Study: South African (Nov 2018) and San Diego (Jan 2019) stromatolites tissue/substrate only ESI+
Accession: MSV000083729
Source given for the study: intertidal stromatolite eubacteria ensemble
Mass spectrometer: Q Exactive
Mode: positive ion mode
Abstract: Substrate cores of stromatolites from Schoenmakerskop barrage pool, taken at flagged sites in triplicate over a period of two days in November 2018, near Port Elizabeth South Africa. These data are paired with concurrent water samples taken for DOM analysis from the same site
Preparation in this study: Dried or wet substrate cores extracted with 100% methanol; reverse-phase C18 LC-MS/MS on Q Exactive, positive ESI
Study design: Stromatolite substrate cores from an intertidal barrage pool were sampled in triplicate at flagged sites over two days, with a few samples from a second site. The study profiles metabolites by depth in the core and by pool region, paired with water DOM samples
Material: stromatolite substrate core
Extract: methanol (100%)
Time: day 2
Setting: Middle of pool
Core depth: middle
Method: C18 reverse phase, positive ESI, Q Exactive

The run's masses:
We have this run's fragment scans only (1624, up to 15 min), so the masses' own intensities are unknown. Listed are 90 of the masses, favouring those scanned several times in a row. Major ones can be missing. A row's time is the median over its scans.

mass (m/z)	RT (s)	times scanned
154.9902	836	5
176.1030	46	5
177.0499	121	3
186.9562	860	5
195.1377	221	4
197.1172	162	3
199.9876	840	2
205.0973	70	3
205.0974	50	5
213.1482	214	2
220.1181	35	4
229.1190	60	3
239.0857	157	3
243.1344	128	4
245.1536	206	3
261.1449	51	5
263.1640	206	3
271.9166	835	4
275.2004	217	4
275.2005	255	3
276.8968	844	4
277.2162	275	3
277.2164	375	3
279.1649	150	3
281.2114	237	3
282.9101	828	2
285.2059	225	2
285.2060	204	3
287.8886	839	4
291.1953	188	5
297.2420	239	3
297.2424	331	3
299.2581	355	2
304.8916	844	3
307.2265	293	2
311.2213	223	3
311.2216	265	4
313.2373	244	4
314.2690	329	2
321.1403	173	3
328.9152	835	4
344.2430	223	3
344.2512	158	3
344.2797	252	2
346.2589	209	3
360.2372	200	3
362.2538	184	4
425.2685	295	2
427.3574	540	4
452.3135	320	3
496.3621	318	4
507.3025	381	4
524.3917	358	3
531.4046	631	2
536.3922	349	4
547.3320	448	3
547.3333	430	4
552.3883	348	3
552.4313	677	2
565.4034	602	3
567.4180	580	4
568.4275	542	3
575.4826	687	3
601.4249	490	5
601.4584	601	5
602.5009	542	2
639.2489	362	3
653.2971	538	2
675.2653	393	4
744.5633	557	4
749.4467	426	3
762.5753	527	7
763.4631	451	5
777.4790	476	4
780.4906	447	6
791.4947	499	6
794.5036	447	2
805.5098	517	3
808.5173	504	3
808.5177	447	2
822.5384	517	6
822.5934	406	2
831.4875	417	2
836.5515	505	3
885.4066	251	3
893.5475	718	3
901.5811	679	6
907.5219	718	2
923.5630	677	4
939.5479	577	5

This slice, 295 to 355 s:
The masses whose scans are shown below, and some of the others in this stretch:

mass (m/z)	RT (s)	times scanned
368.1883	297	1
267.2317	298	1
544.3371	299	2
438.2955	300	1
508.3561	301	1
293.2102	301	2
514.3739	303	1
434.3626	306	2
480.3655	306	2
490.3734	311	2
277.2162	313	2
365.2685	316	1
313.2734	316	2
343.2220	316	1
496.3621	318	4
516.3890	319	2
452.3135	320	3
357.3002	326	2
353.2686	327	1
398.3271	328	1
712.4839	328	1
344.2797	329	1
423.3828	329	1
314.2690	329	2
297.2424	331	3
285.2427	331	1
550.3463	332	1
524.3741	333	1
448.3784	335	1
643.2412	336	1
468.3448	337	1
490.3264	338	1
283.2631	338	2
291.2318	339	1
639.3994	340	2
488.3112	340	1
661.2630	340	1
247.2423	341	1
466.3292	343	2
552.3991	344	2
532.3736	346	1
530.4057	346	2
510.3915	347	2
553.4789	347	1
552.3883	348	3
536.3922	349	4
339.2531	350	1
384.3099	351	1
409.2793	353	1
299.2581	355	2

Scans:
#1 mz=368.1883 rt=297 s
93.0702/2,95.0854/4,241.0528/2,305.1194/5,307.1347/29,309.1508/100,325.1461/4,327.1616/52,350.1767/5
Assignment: No confident formula. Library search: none.

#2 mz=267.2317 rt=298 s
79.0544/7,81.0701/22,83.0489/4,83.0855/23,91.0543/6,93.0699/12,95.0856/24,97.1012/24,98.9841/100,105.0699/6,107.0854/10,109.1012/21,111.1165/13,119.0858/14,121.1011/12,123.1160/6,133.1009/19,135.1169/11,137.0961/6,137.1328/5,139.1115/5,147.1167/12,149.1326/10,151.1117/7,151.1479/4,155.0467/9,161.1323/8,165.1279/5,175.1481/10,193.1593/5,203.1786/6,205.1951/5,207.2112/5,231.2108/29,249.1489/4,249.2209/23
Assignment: Ion C17H31O2+, likely [M+H]+ of C17H30O2; structure open. (p = 0.75).
Annotated peaks:
- 79.0544 C6H7+
- 81.0701 C6H9+
- 83.0489 C5H7O+
- 83.0855 C6H11+
- 91.0543 C7H7+
- 93.0699 C7H9+
- 95.0856 C7H11+
- 97.1012 C7H13+
- 105.0699 C8H9+
- 107.0854 C8H11+
- 109.1012 C8H13+
- 111.1165 C8H15+
- 119.0858 C9H11+
- 123.1160 C9H15+
- 133.1009 C10H13+
- 135.1169 C10H15+
- 137.0961 C9H13O+
- 137.1328 C10H17+
- 139.1115 C9H15O+
- 149.1326 C11H17+
- 151.1117 C10H15O+
- 151.1479 C11H19+
- 165.1279 C11H17O+
- 193.1593 C13H21O+ (loss of C4H10O)
- 203.1786 C15H23+
- 205.1951 C15H25+ (loss of C2H6O2)
- 207.2112 C15H27+ (loss of C2H4O2)
- 231.2108 C17H27+ (loss of 2 H2O)
- 249.2209 C17H29O+ (loss of H2O)

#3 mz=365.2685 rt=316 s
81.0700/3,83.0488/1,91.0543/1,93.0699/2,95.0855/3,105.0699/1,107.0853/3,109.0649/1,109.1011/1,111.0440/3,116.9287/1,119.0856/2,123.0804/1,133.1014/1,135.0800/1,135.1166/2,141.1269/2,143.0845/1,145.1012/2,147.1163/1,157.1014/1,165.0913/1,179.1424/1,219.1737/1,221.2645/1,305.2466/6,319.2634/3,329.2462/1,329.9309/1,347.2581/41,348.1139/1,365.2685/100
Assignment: Ion C22H37O4+, likely [M+H]+ of C22H36O4; structure open. (p = 0.76).
Annotated peaks:
- 81.0700 C6H9+
- 93.0699 C7H9+
- 95.0855 C7H11+
- 107.0853 C8H11+
- 111.0440 C6H7O2+
- 119.0856 C9H11+
- 135.1166 C10H15+
- 141.1269 C9H17O+
- 145.1012 C11H13+
- 305.2466 C20H33O2+ (loss of C2H4O2)
- 319.2634 C21H35O2+ (loss of CH2O2)
- 347.2581 C22H35O3+ (loss of H2O)
- 365.2685 C22H37O4+ precursor

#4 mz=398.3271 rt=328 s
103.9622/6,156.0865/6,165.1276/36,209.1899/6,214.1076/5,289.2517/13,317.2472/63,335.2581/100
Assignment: Ion C23H44NO4+, likely [M+NH4]+ of C23H40O4; structure open. (p = 0.83).
Annotated peaks:
- 165.1276 C11H17O+
- 209.1899 C14H25O+
- 214.1076 C10H16NO4+
- 289.2517 C20H33O+
- 317.2472 C21H33O2+
- 335.2581 C21H35O3+

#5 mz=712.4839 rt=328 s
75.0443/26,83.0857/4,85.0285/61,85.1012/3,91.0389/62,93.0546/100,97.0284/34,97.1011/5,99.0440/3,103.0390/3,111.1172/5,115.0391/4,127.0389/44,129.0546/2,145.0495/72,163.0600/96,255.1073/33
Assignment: Ion C35H70NO13+, likely [M+NH4]+ of C35H66O13; structure open. (p = 0.99).
Annotated peaks:
- 75.0443 C3H7O2+
- 85.0285 C4H5O2+
- 91.0389 C3H7O3+
- 93.0546 C3H9O3+
- 97.0284 C5H5O2+
- 97.1011 C7H13+
- 111.1172 C8H15+
- 115.0391 C5H7O3+
- 127.0389 C6H7O3+
- 145.0495 C6H9O4+
- 163.0600 C6H11O5+
- 255.1073 C9H19O8+

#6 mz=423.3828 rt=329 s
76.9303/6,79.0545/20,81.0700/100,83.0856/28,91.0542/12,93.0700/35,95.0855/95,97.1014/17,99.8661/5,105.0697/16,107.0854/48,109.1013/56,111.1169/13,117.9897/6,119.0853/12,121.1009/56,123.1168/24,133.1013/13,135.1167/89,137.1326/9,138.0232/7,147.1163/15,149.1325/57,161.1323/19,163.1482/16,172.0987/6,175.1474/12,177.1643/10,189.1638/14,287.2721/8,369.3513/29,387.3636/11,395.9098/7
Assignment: Composition C27H51O3+; not identified further. (p = 0.99).
Annotated peaks:
- 79.0545 C6H7+
- 81.0700 C6H9+
- 83.0856 C6H11+
- 91.0542 C7H7+
- 93.0700 C7H9+
- 95.0855 C7H11+
- 97.1014 C7H13+
- 105.0697 C8H9+
- 107.0854 C8H11+
- 109.1013 C8H13+
- 111.1169 C8H15+
- 119.0853 C9H11+
- 123.1168 C9H15+
- 133.1013 C10H13+
- 135.1167 C10H15+
- 137.1326 C10H17+
- 147.1163 C11H15+
- 149.1325 C11H17+
- 161.1323 C12H17+
- 163.1482 C12H19+
- 175.1474 C13H19+
- 177.1643 C13H21+
- 189.1638 C14H21+
- 369.3513 C27H45+ (loss of 3 H2O)

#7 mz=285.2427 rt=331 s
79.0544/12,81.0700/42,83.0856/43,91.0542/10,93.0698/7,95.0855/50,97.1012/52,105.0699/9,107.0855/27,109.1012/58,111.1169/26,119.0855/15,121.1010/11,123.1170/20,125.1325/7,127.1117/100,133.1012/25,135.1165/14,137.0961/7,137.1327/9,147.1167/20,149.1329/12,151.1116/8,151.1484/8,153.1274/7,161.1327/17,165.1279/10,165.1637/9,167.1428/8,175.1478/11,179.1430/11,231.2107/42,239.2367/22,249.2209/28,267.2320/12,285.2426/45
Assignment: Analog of 16-hydroxypalmitic acid (O=C(O)CCCCCCCCCCCCCCCO); mass difference +12.0000, +C. Ion C17H33O3+, neutral C17H32O3. The scaffold is a hypothesis.
Annotated peaks:
- 79.0544 C6H7+
- 81.0700 C6H9+
- 83.0856 C6H11+
- 91.0542 C7H7+
- 93.0698 C7H9+
- 95.0855 C7H11+
- 97.1012 C7H13+
- 105.0699 C8H9+
- 107.0855 C8H11+
- 109.1012 C8H13+
- 111.1169 C8H15+
- 119.0855 C9H11+
- 123.1170 C9H15+
- 125.1325 C9H17+
- 133.1012 C10H13+
- 135.1165 C10H15+
- 137.0961 C9H13O+
- 137.1327 C10H17+
- 147.1167 C11H15+
- 149.1329 C11H17+
- 151.1116 C10H15O+
- 153.1274 C10H17O+
- 167.1428 C11H19O+
- 231.2107 C17H27+ (loss of 3 H2O)
- 249.2209 C17H29O+ (loss of 2 H2O)
- 267.2320 C17H31O2+ (loss of H2O)
- 285.2426 C17H33O3+ precursor

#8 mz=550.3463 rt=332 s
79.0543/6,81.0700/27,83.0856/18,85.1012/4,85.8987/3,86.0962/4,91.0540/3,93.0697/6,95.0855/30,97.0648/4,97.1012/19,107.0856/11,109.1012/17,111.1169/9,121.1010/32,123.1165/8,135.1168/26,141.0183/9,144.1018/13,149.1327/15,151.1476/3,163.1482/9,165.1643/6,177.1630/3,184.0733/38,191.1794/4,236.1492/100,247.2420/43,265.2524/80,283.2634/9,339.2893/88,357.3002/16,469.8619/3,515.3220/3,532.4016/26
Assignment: Fragments with one fitting formula: 165.1643 C12H21+, 163.1482 C12H19+, 149.1327 C11H17+, 144.1018 C7H14NO2+, 141.0183 C6H5O4+, 135.1168 C10H15+, 123.1165 C9H15+, 111.1169 C8H15+, 109.1012 C8H13+, 107.0856 C8H11+, 97.1012 C7H13+, 95.0855 C7H11+, 93.0697 C7H9+, 83.0856 C6H11+, 81.0700 C6H9+, 79.0543 C6H7+. No confident formula. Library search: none.

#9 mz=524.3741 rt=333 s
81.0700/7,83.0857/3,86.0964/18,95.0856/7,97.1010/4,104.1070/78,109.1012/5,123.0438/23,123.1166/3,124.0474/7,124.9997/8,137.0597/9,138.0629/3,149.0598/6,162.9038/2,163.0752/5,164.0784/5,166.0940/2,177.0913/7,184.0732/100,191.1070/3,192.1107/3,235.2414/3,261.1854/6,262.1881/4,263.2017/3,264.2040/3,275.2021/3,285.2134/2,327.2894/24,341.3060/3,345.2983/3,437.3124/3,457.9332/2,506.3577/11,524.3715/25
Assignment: Ranked ion formulas (unconfirmed): C33H50NO4+, score 0.57. Assuming C33H50NO4+: assigned ions: 327.2894 C20H39O3+, 261.1854 C17H25O2+, 177.0913 C11H13O2+, 163.0752 C10H11O2+, 149.0598 C9H9O2+, 137.0597 C8H9O2+, 123.0438 C7H7O2+, 109.1012 C8H13+, 104.1070 C5H14NO+, 97.1010 C7H13+, 95.0856 C7H11+, 86.0964 C5H12N+, 81.0700 C6H9+. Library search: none.

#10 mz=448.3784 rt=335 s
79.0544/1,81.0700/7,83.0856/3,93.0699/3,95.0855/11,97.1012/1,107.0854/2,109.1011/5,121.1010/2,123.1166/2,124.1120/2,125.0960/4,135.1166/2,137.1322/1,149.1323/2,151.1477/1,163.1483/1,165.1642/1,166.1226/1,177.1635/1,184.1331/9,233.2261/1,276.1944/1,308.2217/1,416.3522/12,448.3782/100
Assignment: Composition C28H50NO3+; not identified further. (p = 0.96).
Annotated peaks:
- 79.0544 C6H7+
- 81.0700 C6H9+
- 83.0856 C6H11+
- 93.0699 C7H9+
- 95.0855 C7H11+
- 97.1012 C7H13+
- 107.0854 C8H11+
- 109.1011 C8H13+
- 123.1166 C9H15+
- 124.1120 C8H14N+
- 125.0960 C8H13O+
- 135.1166 C10H15+
- 137.1322 C10H17+
- 149.1323 C11H17+
- 151.1477 C11H19+
- 163.1483 C12H19+
- 165.1642 C12H21+
- 166.1226 C10H16NO+
- 177.1635 C13H21+
- 184.1331 C10H18NO2+
- 233.2261 C17H29+
- 308.2217 C18H30NO3+
- 416.3522 C27H46NO2+ (loss of CH4O)
- 448.3782 C28H50NO3+ precursor

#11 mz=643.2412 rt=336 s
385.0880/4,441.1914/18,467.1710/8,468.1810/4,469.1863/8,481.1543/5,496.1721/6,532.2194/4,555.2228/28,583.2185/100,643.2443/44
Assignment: Ion C34H35N4O9+, likely [M+H]+ of C34H34N4O9; structure open. (p = 0.84).
Annotated peaks:
- 468.1810 C29H26NO5+
- 481.1543 C32H21N2O3+
- 496.1721 C25H26N3O8+
- 555.2228 C31H31N4O6+ (loss of C3H4O3)
- 583.2185 C32H31N4O7+ (loss of C2H4O2)
- 643.2443 C34H35N4O9+ precursor

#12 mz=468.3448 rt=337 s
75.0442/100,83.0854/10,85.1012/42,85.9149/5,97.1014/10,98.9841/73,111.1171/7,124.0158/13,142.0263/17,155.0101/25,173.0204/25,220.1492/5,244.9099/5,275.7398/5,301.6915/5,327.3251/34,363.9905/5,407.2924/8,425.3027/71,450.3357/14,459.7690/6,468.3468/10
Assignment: Tentatively the lipid LPE O-18:0 (C23H50NO6P, [M+H]+). (p = 0.68).
Annotated peaks:
- 75.0442 C3H7O2+
- 83.0854 C6H11+
- 85.1012 C6H13+
- 97.1014 C7H13+
- 98.9841 H4O4P+
- 111.1171 C8H15+
- 124.0158 C2H7NO3P+
- 142.0263 C2H9NO4P+
- 155.0101 C3H8O5P+
- 173.0204 C3H10O6P+
- 327.3251 C21H43O2+
- 407.2924 C21H44O5P+ (loss of C2H7NO)
- 425.3027 C21H46O6P+ (loss of C2H5N)
- 450.3357 C23H49NO5P+ (loss of H2O)
- 468.3468 C23H51NO6P+ precursor

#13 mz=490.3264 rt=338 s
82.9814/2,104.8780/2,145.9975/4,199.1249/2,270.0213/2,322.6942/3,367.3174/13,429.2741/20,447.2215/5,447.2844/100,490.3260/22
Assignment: Elutes with scan 12, and the two masses fit one molecule, C23H50NO6P, as [M+H]+ there and [M+Na]+ here. Probably LPE O-18:0, C23H50NO6P, as [M+Na]+. (p = 0.82).
Annotated peaks:
- 145.9975 C2H6NNaO3P+
- 367.3174 C21H44NaO3+
- 429.2741 C21H43NaO5P+ (loss of C2H7NO)
- 447.2844 C21H45NaO6P+ (loss of C2H5N)
- 490.3260 C23H50NNaO6P+ precursor

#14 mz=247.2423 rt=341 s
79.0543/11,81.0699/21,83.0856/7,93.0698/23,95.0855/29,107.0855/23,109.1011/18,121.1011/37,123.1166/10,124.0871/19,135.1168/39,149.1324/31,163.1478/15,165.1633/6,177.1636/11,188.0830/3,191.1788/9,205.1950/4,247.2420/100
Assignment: Composition C18H31+; not identified further. (p = 1.00).
Annotated peaks:
- 79.0543 C6H7+
- 81.0699 C6H9+
- 83.0856 C6H11+
- 93.0698 C7H9+
- 95.0855 C7H11+
- 107.0855 C8H11+
- 109.1011 C8H13+
- 123.1166 C9H15+
- 135.1168 C10H15+
- 149.1324 C11H17+ (loss of C7H14)
- 163.1478 C12H19+ (loss of C6H12)
- 165.1633 C12H21+ (loss of C6H10)
- 177.1636 C13H21+ (loss of C5H10)
- 191.1788 C14H23+ (loss of C4H8)
- 205.1950 C15H25+ (loss of C3H6)
- 247.2420 C18H31+ precursor

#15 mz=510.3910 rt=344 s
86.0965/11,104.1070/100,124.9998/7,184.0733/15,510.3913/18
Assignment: C26H56NO6P, seen as [M+H]+: LPC O-18:0.
Annotated peaks:
- 86.0965 C5H12N+
- 104.1070 C5H14NO+
- 124.9998 C2H6O4P+
- 184.0733 C5H15NO4P+
- 510.3913 C26H57NO6P+ precursor

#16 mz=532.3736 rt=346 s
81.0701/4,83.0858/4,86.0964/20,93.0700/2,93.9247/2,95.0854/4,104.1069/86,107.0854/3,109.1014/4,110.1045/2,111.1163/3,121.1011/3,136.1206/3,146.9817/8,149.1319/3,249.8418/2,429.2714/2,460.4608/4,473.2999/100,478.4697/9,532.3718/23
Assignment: Elutes with scan 15, and together they fit one molecule, C26H56NO6P, as [M+H]+ there and [M+Na]+ here. Probably LPC O-18:0, C26H56NO6P, as [M+Na]+. (p = 0.82).
Annotated peaks:
- 86.0964 C5H12N+
- 95.0854 C7H11+
- 104.1069 C5H14NO+
- 146.9817 C2H5NaO4P+
- 473.2999 C23H47NaO6P+ (loss of C3H9N)
- 532.3718 C26H56NNaO6P+ precursor

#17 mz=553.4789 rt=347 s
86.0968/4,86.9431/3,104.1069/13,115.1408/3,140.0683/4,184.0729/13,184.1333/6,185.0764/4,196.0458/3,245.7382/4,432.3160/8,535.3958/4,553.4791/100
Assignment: Fragments with one fitting formula: 104.1069 C5H14NO+, 86.0968 C5H12N+. Often a marker: 104.1069 (choline); isomers are possible. No confident formula. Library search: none.

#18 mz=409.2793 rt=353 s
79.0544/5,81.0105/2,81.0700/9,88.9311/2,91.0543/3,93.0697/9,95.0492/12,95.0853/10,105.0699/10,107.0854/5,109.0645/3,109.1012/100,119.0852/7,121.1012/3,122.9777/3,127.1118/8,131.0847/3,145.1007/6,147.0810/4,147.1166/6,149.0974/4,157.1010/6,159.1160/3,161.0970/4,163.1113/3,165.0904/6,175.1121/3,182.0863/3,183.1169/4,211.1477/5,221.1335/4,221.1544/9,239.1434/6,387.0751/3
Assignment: Ranked ion formulas (unconfirmed): C20H41O8+, score 0.86. If right, neutral C20H40O8, [M+H]+. Assuming C20H41O8+: assigned product ions: 221.1544 C14H21O2+, 211.1477 C16H19+, 165.0904 C10H13O2+, 157.1010 C12H13+, 147.1166 C11H15+, 147.0810 C10H11O+, 145.1007 C11H13+, 127.1118 C8H15O+, 119.0852 C9H11+, 109.1012 C8H13+, 107.0854 C8H11+, 105.0699 C8H9+, 95.0853 C7H11+, 95.0492 C6H7O+, 93.0697 C7H9+, 81.0700 C6H9+, 79.0544 C6H7+. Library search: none.

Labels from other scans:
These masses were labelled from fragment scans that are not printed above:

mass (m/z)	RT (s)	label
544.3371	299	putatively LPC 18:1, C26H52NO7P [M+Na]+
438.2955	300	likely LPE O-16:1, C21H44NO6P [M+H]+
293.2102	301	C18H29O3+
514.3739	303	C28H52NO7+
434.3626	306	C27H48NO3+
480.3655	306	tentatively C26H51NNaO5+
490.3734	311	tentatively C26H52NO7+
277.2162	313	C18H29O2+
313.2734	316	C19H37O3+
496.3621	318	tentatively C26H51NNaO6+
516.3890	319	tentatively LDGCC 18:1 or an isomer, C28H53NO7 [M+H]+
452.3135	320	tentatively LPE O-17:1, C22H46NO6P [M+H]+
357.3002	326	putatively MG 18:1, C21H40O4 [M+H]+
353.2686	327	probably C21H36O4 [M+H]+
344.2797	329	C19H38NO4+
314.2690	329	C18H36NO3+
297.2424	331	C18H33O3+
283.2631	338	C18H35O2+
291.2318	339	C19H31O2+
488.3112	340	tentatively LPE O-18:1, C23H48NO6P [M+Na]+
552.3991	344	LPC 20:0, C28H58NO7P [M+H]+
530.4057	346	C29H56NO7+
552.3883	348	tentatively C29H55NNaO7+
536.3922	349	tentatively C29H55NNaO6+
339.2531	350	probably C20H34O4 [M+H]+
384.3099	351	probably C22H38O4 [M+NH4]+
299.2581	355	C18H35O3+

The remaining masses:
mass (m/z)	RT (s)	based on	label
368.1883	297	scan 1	no label
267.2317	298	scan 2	probably C17H30O2 [M+H]+
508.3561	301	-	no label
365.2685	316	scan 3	probably C22H36O4 [M+H]+
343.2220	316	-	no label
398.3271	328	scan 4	probably C23H40O4 [M+NH4]+
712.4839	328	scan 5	probably C35H66O13 [M+NH4]+
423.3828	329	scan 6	C27H51O3+
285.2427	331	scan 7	C17H33O3+
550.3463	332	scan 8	no label
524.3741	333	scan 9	no label
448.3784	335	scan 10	C28H50NO3+
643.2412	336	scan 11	probably C34H34N4O9 [M+H]+
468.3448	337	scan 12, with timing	probably [M+H]+ of the molecule that gives 490.3264 (likely LPE O-18:0)
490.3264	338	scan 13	likely LPE O-18:0, C23H50NO6P [M+Na]+
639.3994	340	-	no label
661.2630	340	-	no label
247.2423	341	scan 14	C18H31+
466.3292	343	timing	probably [M+H]+ of the molecule that gives 488.3112 (tentatively LPE O-18:1)
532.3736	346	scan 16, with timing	probably [M+Na]+ of the molecule that gives 510.3915 (putatively LPC O-18:0)
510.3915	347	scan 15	putatively LPC O-18:0, C26H56NO6P [M+H]+
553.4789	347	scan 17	no label
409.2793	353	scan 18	no label

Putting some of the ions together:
- At 338 s, 2 masses probably come from one molecule, likely LPE O-18:0 (C23H50NO6P): 490.3264 [M+Na]+ and 468.3448 [M+H]+.
- At 340 s, 2 masses probably come from one molecule, tentatively LPE O-18:1 (C23H48NO6P): 488.3112 [M+Na]+ and 466.3292 [M+H]+.
- At 347 s, 2 masses probably come from one molecule, putatively LPC O-18:0 (C26H56NO6P): 510.3915 [M+H]+ and 532.3736 [M+Na]+.